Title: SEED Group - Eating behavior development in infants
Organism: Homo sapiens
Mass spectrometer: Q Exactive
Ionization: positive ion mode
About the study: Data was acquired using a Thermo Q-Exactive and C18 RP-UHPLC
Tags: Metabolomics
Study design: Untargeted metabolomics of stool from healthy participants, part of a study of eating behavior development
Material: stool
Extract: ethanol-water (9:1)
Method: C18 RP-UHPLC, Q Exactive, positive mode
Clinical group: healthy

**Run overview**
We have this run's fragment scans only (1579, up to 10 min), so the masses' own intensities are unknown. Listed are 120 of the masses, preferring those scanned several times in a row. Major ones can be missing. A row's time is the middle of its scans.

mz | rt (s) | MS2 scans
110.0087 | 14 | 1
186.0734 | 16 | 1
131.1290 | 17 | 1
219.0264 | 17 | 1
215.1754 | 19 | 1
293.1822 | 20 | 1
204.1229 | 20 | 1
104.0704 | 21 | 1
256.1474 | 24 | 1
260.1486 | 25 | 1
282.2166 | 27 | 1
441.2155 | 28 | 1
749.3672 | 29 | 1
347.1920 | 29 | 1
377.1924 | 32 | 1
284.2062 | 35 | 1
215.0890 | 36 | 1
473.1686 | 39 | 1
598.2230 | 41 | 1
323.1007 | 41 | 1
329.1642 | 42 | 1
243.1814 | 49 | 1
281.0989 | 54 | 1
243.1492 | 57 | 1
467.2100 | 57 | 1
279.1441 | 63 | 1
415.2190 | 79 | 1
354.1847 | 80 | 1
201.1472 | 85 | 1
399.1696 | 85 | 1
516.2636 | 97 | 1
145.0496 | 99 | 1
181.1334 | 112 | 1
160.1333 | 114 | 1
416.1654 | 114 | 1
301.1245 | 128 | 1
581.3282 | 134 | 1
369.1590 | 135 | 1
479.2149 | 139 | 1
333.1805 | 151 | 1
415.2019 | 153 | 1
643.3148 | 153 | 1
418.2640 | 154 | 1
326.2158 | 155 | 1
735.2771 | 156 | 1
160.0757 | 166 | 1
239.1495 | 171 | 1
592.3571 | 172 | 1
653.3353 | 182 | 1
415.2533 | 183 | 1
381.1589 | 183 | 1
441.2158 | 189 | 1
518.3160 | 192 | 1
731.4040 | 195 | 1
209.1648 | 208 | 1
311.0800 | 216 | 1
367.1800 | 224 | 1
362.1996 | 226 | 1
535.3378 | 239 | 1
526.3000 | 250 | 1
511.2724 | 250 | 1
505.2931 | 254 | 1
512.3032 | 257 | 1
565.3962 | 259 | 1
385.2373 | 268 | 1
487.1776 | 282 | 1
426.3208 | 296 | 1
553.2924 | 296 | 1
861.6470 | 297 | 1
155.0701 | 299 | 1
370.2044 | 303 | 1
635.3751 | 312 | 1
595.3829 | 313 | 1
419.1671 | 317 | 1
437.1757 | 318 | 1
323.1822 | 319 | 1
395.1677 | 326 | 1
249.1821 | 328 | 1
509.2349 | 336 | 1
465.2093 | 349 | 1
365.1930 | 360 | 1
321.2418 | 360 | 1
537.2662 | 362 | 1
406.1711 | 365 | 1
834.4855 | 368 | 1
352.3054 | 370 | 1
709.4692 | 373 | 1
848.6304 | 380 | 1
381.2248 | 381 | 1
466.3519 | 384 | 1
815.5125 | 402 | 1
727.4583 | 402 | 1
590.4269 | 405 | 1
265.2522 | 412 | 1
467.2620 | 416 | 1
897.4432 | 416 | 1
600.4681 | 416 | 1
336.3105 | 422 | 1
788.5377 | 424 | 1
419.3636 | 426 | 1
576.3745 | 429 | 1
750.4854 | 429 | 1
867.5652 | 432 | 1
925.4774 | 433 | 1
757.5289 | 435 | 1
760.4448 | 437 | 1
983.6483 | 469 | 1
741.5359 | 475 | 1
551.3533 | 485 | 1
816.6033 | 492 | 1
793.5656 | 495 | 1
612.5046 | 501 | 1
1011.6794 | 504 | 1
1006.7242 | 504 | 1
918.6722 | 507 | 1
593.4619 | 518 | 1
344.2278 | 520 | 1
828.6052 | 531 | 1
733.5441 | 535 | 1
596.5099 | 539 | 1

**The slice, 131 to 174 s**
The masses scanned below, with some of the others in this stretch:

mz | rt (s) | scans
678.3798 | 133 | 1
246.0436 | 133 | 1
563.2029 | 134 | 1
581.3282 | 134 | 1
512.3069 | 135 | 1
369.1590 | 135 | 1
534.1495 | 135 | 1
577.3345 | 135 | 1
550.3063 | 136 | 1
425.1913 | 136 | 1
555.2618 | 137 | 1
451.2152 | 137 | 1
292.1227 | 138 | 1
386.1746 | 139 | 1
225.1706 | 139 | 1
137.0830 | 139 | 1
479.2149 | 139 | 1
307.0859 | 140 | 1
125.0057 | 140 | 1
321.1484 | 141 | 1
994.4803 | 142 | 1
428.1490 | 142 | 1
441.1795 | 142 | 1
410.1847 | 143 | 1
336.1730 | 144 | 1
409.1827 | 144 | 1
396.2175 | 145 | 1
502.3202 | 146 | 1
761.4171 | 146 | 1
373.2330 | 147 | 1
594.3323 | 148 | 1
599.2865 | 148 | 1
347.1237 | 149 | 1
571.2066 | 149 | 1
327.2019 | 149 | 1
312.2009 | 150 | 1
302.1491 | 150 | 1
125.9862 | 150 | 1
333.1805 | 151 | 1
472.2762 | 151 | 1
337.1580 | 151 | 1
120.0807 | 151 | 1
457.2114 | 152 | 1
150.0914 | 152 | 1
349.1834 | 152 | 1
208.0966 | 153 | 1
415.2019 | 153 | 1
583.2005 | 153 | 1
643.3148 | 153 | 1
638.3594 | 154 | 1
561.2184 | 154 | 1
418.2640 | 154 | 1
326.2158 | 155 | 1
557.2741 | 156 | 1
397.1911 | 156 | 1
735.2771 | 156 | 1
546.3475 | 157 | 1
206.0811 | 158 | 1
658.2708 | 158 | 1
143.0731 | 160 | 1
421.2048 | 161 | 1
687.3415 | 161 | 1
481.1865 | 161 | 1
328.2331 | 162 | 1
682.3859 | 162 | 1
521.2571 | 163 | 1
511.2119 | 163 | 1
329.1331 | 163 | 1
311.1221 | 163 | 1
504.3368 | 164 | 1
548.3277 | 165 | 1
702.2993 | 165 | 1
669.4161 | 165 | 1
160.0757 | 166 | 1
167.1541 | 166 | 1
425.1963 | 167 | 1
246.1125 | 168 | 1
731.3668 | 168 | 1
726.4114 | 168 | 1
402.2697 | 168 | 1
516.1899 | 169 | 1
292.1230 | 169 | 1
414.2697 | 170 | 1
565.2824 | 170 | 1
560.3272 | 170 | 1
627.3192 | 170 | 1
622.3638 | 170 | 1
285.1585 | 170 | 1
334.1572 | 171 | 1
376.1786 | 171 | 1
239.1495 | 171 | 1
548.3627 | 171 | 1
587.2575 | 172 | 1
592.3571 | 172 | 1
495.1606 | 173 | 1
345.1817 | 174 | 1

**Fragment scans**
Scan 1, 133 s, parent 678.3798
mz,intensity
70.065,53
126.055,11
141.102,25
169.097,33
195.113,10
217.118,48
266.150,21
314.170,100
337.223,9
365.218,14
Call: Ion C32H52N7O9+, likely [M+H]+ of C32H51N7O9; structure open. Confidence 0.98.
Chance of each structure for C32H51N7O9 [M+H]+:
- CC(N)C(=O)N1CCCC1C(=O)N1CCCC1C(=O)NC(C(=O)N1CCCC1C(=O)N1CCCC1C(=O)NC(C(=O)O)C(C)O)C(C)C (in silico) (17%)
- something else (83%)
Annotated peaks:
- 70.065 = C4H8N+
- 126.055 = C6H8NO2+
- 141.102 = C7H13N2O+
- 169.097 = C8H13N2O2+
- 195.113 = C10H15N2O2+
- 217.118 = C9H17N2O4+
- 266.150 = C13H20N3O3+
- 314.170 = C14H24N3O5+

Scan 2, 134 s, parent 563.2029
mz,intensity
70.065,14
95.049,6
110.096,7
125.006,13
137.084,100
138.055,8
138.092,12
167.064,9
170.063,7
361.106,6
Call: Small ions: 138.092 C8H12NO+, 138.055 C7H8NO2+, 110.096 C7H12N+, 95.049 C6H7O+, 70.065 C4H8N+. No formula scored well. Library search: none.

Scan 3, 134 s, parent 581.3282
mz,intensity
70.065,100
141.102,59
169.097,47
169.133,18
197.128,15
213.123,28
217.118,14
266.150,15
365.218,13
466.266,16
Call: Ion C27H45N6O8+, likely [M+H]+ of C27H44N6O8; structure open. Confidence 0.99.
Chance of each structure for C27H44N6O8 [M+H]+:
- CC(N)C(=O)N1CCCC1C(=O)N1CCCC1C(=O)NC(C(=O)NC(C(=O)N1CCCC1C(=O)O)C(C)O)C(C)C (in silico) (15%)
- something else (85%)
Annotated peaks:
- 70.065 = C4H8N+
- 141.102 = C7H13N2O+
- 169.097 = C8H13N2O2+
- 169.133 = C9H17N2O+
- 197.128 = C10H17N2O2+
- 213.123 = C10H17N2O3+
- 217.118 = C9H17N2O4+
- 266.150 = C13H20N3O3+
- 466.266 = C22H36N5O6+

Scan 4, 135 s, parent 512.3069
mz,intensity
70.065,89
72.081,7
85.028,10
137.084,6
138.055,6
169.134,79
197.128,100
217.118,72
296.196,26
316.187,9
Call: Ion C24H42N5O7+, likely [M+H]+ of C24H41N5O7; structure open. Confidence 0.96. Likely class: Polypeptides.
Annotated peaks:
- 70.065 = C4H8N+
- 72.081 = C4H10N+
- 85.028 = C4H5O2+
- 138.055 = C7H8NO2+
- 169.134 = C9H17N2O+
- 197.128 = C10H17N2O2+
- 217.118 = C9H17N2O4+
- 296.196 = C15H26N3O3+
- 316.187 = C14H26N3O5+

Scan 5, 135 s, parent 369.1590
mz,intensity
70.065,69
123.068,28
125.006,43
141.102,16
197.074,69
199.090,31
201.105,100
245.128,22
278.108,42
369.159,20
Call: Small ions: 141.102 C7H13N2O+, 70.065 C4H8N+. Often a marker: 70.065 (proline immonium); isomers are possible. Ranked ion formulas (unconfirmed): C16H25N4O4S+ 0.15. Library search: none.

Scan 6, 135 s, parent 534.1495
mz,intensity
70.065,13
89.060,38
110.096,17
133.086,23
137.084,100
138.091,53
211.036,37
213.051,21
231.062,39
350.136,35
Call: Small ions: 138.091 C8H12NO+, 110.096 C7H12N+, 89.060 C4H9O2+, 70.065 C4H8N+. Often a marker: 89.060 (polyethylene glycol unit); isomers are possible. No formula scored well. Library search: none.

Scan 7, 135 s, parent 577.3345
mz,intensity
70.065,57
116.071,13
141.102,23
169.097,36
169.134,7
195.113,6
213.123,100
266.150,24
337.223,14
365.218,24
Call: Ion C28H45N6O7+, likely [M+H]+ of C28H44N6O7; structure open. Confidence 0.97.
Chance of each structure for C28H44N6O7 [M+H]+:
- CC(N)C(=O)N1CCCC1C(=O)N1CCCC1C(=O)NC(C(=O)N1CCCC1C(=O)N1CCCC1C(=O)O)C(C)C (in silico) (19%)
- something else (81%)
Annotated peaks:
- 70.065 = C4H8N+
- 116.071 = C5H10NO2+
- 141.102 = C7H13N2O+
- 169.097 = C8H13N2O2+
- 169.134 = C9H17N2O+
- 195.113 = C10H15N2O2+
- 213.123 = C10H17N2O3+
- 266.150 = C13H20N3O3+
- 365.218 = C18H29N4O4+

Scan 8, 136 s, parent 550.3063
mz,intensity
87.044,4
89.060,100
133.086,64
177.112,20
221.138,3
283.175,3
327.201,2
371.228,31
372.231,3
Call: Ion C22H48NO14+, likely [M+NH4]+ of C22H44O14; structure open. Confidence 0.99.
Chance of each structure for C22H44O14 [M+NH4]+:
- OCCOCCOCCOCCOCCOCCOCCOCCOC1OC(CO)C(O)C(O)C1O (in silico) (20%)
- something else (80%)
Annotated peaks:
- 89.060 = C4H9O2+
- 177.112 = C8H17O4+
- 371.228 = C16H35O9+

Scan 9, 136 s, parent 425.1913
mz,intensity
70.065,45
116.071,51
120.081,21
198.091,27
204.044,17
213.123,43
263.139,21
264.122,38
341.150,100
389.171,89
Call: Ion C20H29N2O8+, likely [M+H]+ of C20H28N2O8; structure open. Confidence 0.93.
Chance of each structure for C20H28N2O8 [M+H]+:
- O=C(CNC(Cc1ccccc1)C(=O)N1CCCC1C(=O)O)C(O)C(O)C(O)CO (in silico) (13%)
- O=C(O)C1CCCN1C(=O)C(Cc1ccccc1)NCC1(O)OC(CO)C(O)C1O (in silico) (4%)
- something else (83%)
Annotated peaks:
- 70.065 = C4H8N+
- 116.071 = C5H10NO2+
- 120.081 = C8H10N+
- 198.091 = C13H12NO+
- 213.123 = C10H17N2O3+
- 263.139 = C14H19N2O3+
- 264.122 = C14H18NO4+
- 341.150 = C19H21N2O4+
- 389.171 = C20H25N2O6+

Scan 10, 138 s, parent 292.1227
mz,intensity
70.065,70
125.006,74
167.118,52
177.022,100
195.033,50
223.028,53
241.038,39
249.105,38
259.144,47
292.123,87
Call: Small ions: 70.065 C4H8N+. Often a marker: 70.065 (proline immonium); isomers are possible. No formula scored well. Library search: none.

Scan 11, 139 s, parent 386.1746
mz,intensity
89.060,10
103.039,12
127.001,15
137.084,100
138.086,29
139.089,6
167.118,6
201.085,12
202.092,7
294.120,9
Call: Small ions: 167.118 C9H15N2O+, 103.039 C4H7O3+, 89.060 C4H9O2+. No formula scored well. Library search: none.

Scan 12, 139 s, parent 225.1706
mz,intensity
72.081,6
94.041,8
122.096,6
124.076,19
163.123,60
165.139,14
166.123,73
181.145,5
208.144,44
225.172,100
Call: Ion C11H21N4O+, likely [M+H]+ of C11H20N4O; structure open. Confidence 0.80.
Annotated peaks:
- 72.081 = C4H10N+
- 94.041 = C6H6O+•
- 122.096 = C8H12N+
- 124.076 = C7H10NO+
- 163.123 = C10H15N2+
- 165.139 = C10H17N2+
- 166.123 = C10H16NO+
- 181.145 = C9H17N4+
- 208.144 = C11H18N3O+
- 225.172 = C11H21N4O+ (precursor)

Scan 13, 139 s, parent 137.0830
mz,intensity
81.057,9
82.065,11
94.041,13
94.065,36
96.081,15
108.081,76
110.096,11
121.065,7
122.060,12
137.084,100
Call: Small ions: 122.060 C7H8NO+, 121.065 C8H9O+, 108.081 C7H10N+, 96.081 C6H10N+, 94.065 C6H8N+, 82.065 C5H8N+. No formula scored well. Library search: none.

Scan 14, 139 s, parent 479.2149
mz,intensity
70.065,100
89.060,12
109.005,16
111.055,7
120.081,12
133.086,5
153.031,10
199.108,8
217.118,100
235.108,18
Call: Ion formula C22H31N4O8+; adduct and structure open. Confidence 0.99. Likely class: Polypeptides.
Annotated peaks:
- 70.065 = C4H8N+
- 89.060 = C4H9O2+
- 111.055 = C5H7N2O+
- 120.081 = C8H10N+
- 199.108 = C9H15N2O3+
- 217.118 = C9H17N2O4+
- 235.108 = C12H15N2O3+

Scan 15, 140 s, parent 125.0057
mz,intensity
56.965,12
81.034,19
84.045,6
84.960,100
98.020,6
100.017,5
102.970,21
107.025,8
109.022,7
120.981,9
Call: No formula scored well. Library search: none.

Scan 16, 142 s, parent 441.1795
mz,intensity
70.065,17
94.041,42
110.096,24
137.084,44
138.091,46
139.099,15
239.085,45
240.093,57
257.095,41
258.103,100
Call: Small ions: 138.091 C8H12NO+, 110.096 C7H12N+, 70.065 C4H8N+. Often a marker: 70.065 (proline immonium); isomers are possible. Ranked ion formulas (unconfirmed): C27H25N2O4+ 0.14; C19H29N4O6S+ 0.12. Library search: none.

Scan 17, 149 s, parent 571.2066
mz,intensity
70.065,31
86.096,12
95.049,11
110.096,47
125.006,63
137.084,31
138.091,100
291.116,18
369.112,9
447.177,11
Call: Small ions: 138.091 C8H12NO+, 110.096 C7H12N+, 95.049 C6H7O+, 86.096 C5H12N+, 70.065 C4H8N+. Often a marker: 70.065 (proline immonium); isomers are possible. Ranked ion formulas (unconfirmed): C24H35N4O10S+ 0.16. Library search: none.

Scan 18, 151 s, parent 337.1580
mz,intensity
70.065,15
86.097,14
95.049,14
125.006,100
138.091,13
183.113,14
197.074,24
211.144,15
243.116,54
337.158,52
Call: Ion C17H25N2O3S+, likely [M+H]+ of C17H24N2O3S; structure open. Confidence 0.84.
Annotated peaks:
- 70.065 = C4H8N+
- 86.097 = C5H12N+
- 95.049 = C6H7O+
- 125.006 = C6H5OS+
- 138.091 = C8H12NO+
- 183.113 = C9H15N2O2+
- 197.074 = C9H13N2OS+
- 211.144 = C11H19N2O2+
- 243.116 = C11H19N2O2S+
- 337.158 = C17H25N2O3S+ (precursor)

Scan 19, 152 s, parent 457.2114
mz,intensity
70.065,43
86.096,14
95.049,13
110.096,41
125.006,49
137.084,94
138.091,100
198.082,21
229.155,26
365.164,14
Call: Small ions: 138.091 C8H12NO+, 110.096 C7H12N+, 95.049 C6H7O+, 86.096 C5H12N+, 70.065 C4H8N+. Often a marker: 70.065 (proline immonium); isomers are possible. Ranked ion formulas (unconfirmed): C20H33N4O6S+ 0.29. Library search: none.

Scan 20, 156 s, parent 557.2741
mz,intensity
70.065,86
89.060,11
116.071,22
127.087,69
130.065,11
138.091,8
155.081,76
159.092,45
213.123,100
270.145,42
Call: Ion C27H37N6O7+, likely [M+H]+ of C27H36N6O7; structure open. Confidence 0.99.
Chance of each structure for C27H36N6O7 [M+H]+:
- CC(O)C(NC(=O)C(N)Cc1c[nH]c2ccccc12)C(=O)NCC(=O)N1CCCC1C(=O)N1CCCC1C(=O)O (in silico) (22%)
- something else (78%)
Annotated peaks:
- 70.065 = C4H8N+
- 116.071 = C5H10NO2+
- 127.087 = C6H11N2O+
- 130.065 = C9H8N+
- 138.091 = C8H12NO+
- 155.081 = C7H11N2O2+
- 159.092 = C10H11N2+
- 213.123 = C10H17N2O3+
- 270.145 = C12H20N3O4+

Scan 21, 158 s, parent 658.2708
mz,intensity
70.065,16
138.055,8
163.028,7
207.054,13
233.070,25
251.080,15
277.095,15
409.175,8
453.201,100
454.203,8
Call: Small ions: 138.055 C7H8NO2+, 70.065 C4H8N+. Often a marker: 70.065 (proline immonium); isomers are possible. No formula scored well. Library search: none.

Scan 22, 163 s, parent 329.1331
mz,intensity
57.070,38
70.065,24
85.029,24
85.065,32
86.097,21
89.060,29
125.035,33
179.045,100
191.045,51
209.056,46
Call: Ion C14H21N2O7+, likely [M+H]+ of C14H20N2O7; structure open. Confidence 0.94.
Annotated peaks:
- 57.070 = C4H9+
- 70.065 = C4H8N+
- 85.029 = C4H5O2+
- 85.065 = C5H9O+
- 86.097 = C5H12N+
- 89.060 = C4H9O2+
- 125.035 = C5H5N2O2+
- 179.045 = C8H7N2O3+
- 209.056 = C9H9N2O4+

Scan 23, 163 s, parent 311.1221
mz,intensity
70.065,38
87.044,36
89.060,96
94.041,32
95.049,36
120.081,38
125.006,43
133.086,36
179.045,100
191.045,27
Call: Elutes with scan 22, and together they fit one molecule, C14H20N2O7, as [M+H]+ there and [M+H-H2O]+ here. The ion is then C14H19N2O6+.
Annotated peaks:
- 70.065 = C4H8N+
- 87.044 = C4H7O2+
- 89.060 = C4H9O2+
- 94.041 = C6H6O+•
- 95.049 = C6H7O+
- 120.081 = C8H10N+
- 179.045 = C8H7N2O3+
- 191.045 = C9H7N2O3+

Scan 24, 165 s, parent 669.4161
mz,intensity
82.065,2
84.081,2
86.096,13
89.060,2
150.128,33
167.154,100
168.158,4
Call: Small ions: 167.154 C10H19N2+, 150.128 C10H16N+, 86.096 C5H12N+. Ranked ion formulas (unconfirmed): C31H61N2O13+ 0.35. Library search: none.

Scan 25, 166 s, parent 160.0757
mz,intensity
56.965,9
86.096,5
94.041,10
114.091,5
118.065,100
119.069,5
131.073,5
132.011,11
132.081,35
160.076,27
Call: Tentatively Indole-3-acetaldehyde, O=CCc1c[nH]c2ccccc12 (C10H9NO, [M+H]+). Confidence 0.55.
Chance of each structure for C10H9NO [M+H]+:
- Indole-3-acetaldehyde, O=CCc1c[nH]c2ccccc12 (55%)
- something else (45%)
Annotated peaks:
- 94.041 = C6H6O+•
- 118.065 = C8H8N+
- 132.081 = C9H10N+
- 160.076 = C10H10NO+ (precursor)

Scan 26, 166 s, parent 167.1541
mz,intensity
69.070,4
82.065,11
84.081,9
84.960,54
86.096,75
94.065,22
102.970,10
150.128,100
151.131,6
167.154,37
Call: Ion formula C10H19N2+; adduct and structure open. Confidence 1.00.
Annotated peaks:
- 69.070 = C5H9+
- 82.065 = C5H8N+
- 84.081 = C5H10N+
- 86.096 = C5H12N+
- 94.065 = C6H8N+
- 150.128 = C10H16N+
- 167.154 = C10H19N2+ (precursor)

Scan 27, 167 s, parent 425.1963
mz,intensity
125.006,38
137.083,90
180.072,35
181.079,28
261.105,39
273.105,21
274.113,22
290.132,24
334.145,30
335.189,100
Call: No formula scored well. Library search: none.

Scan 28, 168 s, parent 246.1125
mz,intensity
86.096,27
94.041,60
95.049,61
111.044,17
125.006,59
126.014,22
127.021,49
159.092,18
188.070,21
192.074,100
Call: Ion formula C14H16NO3+; adduct and structure open. This scan alone may not settle the call. Much of the strong signal is not assigned to this ion.

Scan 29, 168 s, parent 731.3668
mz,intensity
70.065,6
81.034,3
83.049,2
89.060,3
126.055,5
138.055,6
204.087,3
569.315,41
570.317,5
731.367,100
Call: Losses from the precursor: C6H10O5 to 569.315. Small ions: 126.055 C6H8NO2+, 89.060 C4H9O2+, 83.049 C5H7O+, 81.034 C5H5O+, 70.065 C4H8N+. No formula scored well. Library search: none.

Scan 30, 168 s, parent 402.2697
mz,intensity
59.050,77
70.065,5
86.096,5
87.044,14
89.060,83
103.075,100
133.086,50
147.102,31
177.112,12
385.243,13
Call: Tentatively COCCOCCOCCOCCOCCOCCOCCOCCO (C17H36O9, [M+NH4]+). Confidence 0.70.
Chance of each structure for C17H36O9 [M+NH4]+:
- COCCOCCOCCOCCOCCOCCOCCOCCO (70%)
- something else (30%)
Annotated peaks:
- 59.050 = C3H7O+
- 87.044 = C4H7O2+
- 89.060 = C4H9O2+
- 103.075 = C5H11O2+
- 147.102 = C7H15O3+
- 177.112 = C8H17O4+
- 385.243 = C17H37O9+

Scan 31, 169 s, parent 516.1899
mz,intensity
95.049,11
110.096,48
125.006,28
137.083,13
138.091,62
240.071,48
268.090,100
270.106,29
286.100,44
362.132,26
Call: Small ions: 138.091 C8H12NO+, 110.096 C7H12N+, 95.049 C6H7O+. No formula scored well. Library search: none.

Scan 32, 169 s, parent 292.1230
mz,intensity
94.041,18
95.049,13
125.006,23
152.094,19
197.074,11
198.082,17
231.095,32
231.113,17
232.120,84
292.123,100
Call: Ion C13H18N5OS+, likely [M+H]+ of C13H17N5OS; structure open.

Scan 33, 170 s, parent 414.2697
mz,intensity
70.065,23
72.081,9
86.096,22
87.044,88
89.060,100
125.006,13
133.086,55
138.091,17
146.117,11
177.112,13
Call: Ion formula probably C18H40NO9+. Confidence 0.71.
Annotated peaks:
- 87.044 = C4H7O2+
- 89.060 = C4H9O2+
- 177.112 = C8H17O4+

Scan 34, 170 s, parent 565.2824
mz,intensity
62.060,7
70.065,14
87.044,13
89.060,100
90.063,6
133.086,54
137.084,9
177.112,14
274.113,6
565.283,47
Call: Small ions: 89.060 C4H9O2+, 87.044 C4H7O2+, 70.065 C4H8N+, 62.060 C2H8NO+. Often a marker: 89.060 (polyethylene glycol unit); isomers are possible. No formula scored well. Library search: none.

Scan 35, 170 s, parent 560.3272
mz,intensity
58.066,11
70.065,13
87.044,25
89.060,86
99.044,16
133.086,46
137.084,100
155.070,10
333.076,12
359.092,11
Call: Ion formula probably C24H50NO13+. This scan alone may not settle the call. Confidence 0.86.
Annotated peaks:
- 87.044 = C4H7O2+
- 89.060 = C4H9O2+
- 99.044 = C5H7O2+
- 155.070 = C8H11O3+

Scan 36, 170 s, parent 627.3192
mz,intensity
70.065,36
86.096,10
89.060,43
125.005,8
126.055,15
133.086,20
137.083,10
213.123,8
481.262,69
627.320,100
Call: Losses from the precursor: C6H10O4 to 481.262. Small ions: 126.055 C6H8NO2+, 89.060 C4H9O2+, 86.096 C5H12N+, 70.065 C4H8N+. Often a marker: 89.060 (polyethylene glycol unit), 70.065 (proline immonium); isomers are possible. No formula scored well. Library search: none.

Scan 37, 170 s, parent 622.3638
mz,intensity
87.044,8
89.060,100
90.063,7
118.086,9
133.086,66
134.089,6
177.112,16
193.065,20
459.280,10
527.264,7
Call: Ion C26H56NO15+, likely [M+NH4]+ of C26H52O15; structure open. Confidence 0.83.
Chance of each structure for C26H52O15 [M+NH4]+:
- CC1OC(OCCOCCOCCOCCOCCOCCOCCOCCOCCOCCO)C(O)C(O)C1O (in silico) (8%)
- O=C(CO)OCCOCCOCCOCCOCCOCCOCCOCCOCCOCCOCCOCCO (4%)
- O=C(CCOCCOCCOCCOCCOCCOCCOCCOCCOCCOCCO)OCC(O)CO (in silico) (3%)
- something else (85%)
Annotated peaks:
- 87.044 = C4H7O2+
- 89.060 = C4H9O2+
- 177.112 = C8H17O4+
- 193.065 = C14H9O+
- 459.280 = C20H43O11+

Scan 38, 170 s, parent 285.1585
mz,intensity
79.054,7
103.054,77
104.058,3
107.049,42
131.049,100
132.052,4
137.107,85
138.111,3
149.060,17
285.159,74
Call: Ion formula C17H21N2O2+; adduct and structure open. Confidence 0.99.
Annotated peaks:
- 79.054 = C6H7+
- 103.054 = C8H7+
- 107.049 = C7H7O+
- 131.049 = C9H7O+
- 137.107 = C8H13N2+
- 149.060 = C9H9O2+
- 285.159 = C17H21N2O2+ (precursor)

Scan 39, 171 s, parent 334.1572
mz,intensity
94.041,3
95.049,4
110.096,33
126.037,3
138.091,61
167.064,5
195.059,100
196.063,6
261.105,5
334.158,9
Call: Small ions: 138.091 C8H12NO+, 110.096 C7H12N+. Ranked ion formulas (unconfirmed): C17H24N3O2S+ 0.22. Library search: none.

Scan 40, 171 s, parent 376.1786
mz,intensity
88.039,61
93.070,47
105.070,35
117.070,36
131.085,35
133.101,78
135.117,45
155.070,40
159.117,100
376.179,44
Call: Ion formula probably C17H30NO6S+. Confidence 0.78.
Annotated peaks:
- 88.039 = C3H6NO2+
- 93.070 = C7H9+
- 105.070 = C8H9+
- 117.070 = C9H9+
- 131.085 = C10H11+
- 135.117 = C10H15+
- 155.070 = C8H11O3+
- 159.117 = C12H15+
- 376.179 = C17H30NO6S+ (precursor)

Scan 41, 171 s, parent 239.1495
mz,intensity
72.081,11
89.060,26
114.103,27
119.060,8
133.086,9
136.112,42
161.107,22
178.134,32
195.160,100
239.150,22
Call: Ion C11H19N4O2+, likely [M+H]+ of C11H18N4O2; structure open. Confidence 0.71.
Annotated peaks:
- 72.081 = C4H10N+
- 114.103 = C5H12N3+
- 119.060 = C7H7N2+
- 136.112 = C9H14N+
- 161.107 = C10H13N2+
- 178.134 = C10H16N3+
- 195.160 = C10H19N4+
- 239.150 = C11H19N4O2+ (precursor)

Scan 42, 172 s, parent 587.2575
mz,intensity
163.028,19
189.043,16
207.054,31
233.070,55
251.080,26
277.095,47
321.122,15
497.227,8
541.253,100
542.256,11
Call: Losses from the precursor: CH2O2 to 541.253. No formula scored well. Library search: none.

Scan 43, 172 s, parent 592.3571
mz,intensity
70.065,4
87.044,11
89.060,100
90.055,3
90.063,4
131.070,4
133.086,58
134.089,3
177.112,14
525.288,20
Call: Ion C25H54NO14+, likely [M+NH4]+ of C25H50O14; structure open. Confidence 0.82.
Chance of each structure for C25H50O14 [M+NH4]+:
- O=C(O)CCOCCOCCOCCOCCOCCOCCOCCOCCOCCOCCOCCO (13%)
- O=COCCOCCOCCOCCOCCOCCOCCOCCOCCOCCOCCOCCO (in silico) (12%)
- COC(=O)COCCOCCOCCOCCOCCOCCOCCOCCOCCOCCOCCO (9%)
- something else (66%)
Annotated peaks:
- 87.044 = C4H7O2+
- 89.060 = C4H9O2+
- 177.112 = C8H17O4+

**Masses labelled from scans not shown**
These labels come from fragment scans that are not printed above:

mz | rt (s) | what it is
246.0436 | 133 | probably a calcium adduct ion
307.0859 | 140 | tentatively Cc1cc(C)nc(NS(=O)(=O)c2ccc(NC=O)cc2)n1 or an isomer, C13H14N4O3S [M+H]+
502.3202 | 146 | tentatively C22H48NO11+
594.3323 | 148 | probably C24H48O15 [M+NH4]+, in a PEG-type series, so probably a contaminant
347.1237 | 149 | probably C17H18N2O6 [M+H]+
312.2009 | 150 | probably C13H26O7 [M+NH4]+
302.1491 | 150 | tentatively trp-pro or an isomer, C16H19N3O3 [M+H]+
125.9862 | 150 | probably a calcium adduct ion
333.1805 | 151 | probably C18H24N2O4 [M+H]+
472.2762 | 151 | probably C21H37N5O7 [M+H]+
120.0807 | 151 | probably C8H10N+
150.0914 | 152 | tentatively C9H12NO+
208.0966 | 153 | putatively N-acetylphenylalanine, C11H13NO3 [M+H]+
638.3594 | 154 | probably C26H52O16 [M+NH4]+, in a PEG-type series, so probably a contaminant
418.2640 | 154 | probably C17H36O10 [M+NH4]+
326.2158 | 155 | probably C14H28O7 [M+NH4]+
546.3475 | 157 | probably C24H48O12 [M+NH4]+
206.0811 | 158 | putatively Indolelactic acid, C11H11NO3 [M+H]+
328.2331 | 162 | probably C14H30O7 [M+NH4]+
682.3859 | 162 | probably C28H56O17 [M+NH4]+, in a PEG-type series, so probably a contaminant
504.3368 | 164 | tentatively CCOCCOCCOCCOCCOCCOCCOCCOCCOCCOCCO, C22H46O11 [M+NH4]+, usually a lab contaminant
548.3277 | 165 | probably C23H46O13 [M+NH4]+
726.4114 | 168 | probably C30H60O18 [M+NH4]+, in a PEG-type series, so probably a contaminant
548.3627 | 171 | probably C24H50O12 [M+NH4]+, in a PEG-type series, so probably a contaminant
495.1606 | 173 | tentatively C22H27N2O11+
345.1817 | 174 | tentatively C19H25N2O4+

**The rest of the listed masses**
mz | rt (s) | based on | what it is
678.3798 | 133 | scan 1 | probably C32H51N7O9 [M+H]+
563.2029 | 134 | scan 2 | unlabelled
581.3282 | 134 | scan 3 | probably C27H44N6O8 [M+H]+
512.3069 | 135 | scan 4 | probably C24H41N5O7 [M+H]+
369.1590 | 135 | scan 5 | unlabelled
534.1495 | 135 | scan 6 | unlabelled
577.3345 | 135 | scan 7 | probably C28H44N6O7 [M+H]+
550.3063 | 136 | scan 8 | probably C22H44O14 [M+NH4]+, in a PEG-type series, so probably a contaminant
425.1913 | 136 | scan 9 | probably C20H28N2O8 [M+H]+
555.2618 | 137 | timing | probably [M+Na]+ of the molecule that gives 550.3063 (C22H44O14), in a PEG-type series, so probably a contaminant
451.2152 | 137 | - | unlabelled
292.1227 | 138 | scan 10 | unlabelled
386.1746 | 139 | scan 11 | unlabelled
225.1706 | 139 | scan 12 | probably C11H20N4O [M+H]+
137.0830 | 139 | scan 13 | unlabelled
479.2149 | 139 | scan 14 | C22H31N4O8+
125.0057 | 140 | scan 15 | unlabelled
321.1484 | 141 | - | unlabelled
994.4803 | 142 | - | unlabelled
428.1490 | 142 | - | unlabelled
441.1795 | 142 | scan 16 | unlabelled
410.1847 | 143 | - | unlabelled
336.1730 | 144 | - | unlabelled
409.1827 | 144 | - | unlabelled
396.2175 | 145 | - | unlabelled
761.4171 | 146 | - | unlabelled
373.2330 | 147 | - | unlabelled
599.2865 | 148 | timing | probably [M+Na]+ of the molecule that gives 594.3323 (C24H48O15), in a PEG-type series, so probably a contaminant
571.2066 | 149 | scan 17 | unlabelled
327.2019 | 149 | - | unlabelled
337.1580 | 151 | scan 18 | probably C17H24N2O3S [M+H]+
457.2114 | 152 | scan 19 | unlabelled
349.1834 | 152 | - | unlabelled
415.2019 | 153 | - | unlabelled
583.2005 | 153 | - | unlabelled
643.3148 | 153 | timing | probably [M+Na]+ of the molecule that gives 638.3594 (C26H52O16), in a PEG-type series, so probably a contaminant
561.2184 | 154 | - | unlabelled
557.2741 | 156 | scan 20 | probably C27H36N6O7 [M+H]+
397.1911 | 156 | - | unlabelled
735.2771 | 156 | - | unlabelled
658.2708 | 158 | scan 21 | unlabelled
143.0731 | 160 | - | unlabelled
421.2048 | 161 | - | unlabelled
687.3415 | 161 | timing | probably [M+Na]+ of the molecule that gives 682.3859 (C28H56O17), in a PEG-type series, so probably a contaminant
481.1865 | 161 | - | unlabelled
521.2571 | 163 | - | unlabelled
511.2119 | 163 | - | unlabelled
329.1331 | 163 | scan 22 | probably C14H20N2O7 [M+H]+
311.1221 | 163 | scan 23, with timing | probably [M+H-H2O]+ of the molecule that gives 329.1331 (C14H20N2O7)
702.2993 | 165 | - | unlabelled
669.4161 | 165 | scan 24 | unlabelled
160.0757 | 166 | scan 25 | tentatively Indole-3-acetaldehyde, C10H9NO [M+H]+
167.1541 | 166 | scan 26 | C10H19N2+
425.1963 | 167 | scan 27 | unlabelled
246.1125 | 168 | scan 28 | probably C14H16NO3+ (the spectrum may be mixed)
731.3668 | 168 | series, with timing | probably [M+Na]+ of the molecule that gives 726.4114 (C30H60O18), in a PEG-type series, so probably a contaminant
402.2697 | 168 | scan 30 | tentatively COCCOCCOCCOCCOCCOCCOCCOCCO, C17H36O9 [M+NH4]+, usually a lab contaminant
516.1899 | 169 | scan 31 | unlabelled
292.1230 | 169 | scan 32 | probably C13H17N5OS [M+H]+
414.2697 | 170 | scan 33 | tentatively C18H40NO9+
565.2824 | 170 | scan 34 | unlabelled
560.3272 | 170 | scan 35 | tentatively C24H50NO13+
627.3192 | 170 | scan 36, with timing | probably [M+Na]+ of the molecule that gives 622.3638 (C26H52O15)
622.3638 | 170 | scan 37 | probably C26H52O15 [M+NH4]+
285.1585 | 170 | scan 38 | C17H21N2O2+
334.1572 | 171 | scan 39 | unlabelled
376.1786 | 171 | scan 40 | tentatively C17H30NO6S+
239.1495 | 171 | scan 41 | probably C11H18N4O2 [M+H]+
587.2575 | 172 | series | probably a PEG-type polymer or detergent, one of a series 44.026 Da apart in neutral mass
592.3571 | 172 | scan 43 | probably C25H50O14 [M+NH4]+

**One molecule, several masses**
- At 136 s, 2 masses probably come from one molecule, C22H44O14, in a PEG-type series, so probably a contaminant: 550.3063 [M+NH4]+ and 555.2618 [M+Na]+.
- At 148 s, 2 masses probably come from one molecule, C24H48O15, in a PEG-type series, so probably a contaminant: 594.3323 [M+NH4]+ and 599.2865 [M+Na]+.
- At 154 s, 2 masses probably come from one molecule, C26H52O16, in a PEG-type series, so probably a contaminant: 638.3594 [M+NH4]+ and 643.3148 [M+Na]+.
- At 162 s, 2 masses probably come from one molecule, C28H56O17, in a PEG-type series, so probably a contaminant: 682.3859 [M+NH4]+ and 687.3415 [M+Na]+.
- At 163 s, 2 masses probably come from one molecule, C14H20N2O7: 329.1331 [M+H]+ and 311.1221 [M+H-H2O]+.
- At 168 s, 2 masses probably come from one molecule, C30H60O18, in a PEG-type series, so probably a contaminant: 726.4114 [M+NH4]+ and 731.3668 [M+Na]+.
- At 170 s, 2 masses probably come from one molecule, C26H52O15: 622.3638 [M+NH4]+ and 627.3192 [M+Na]+.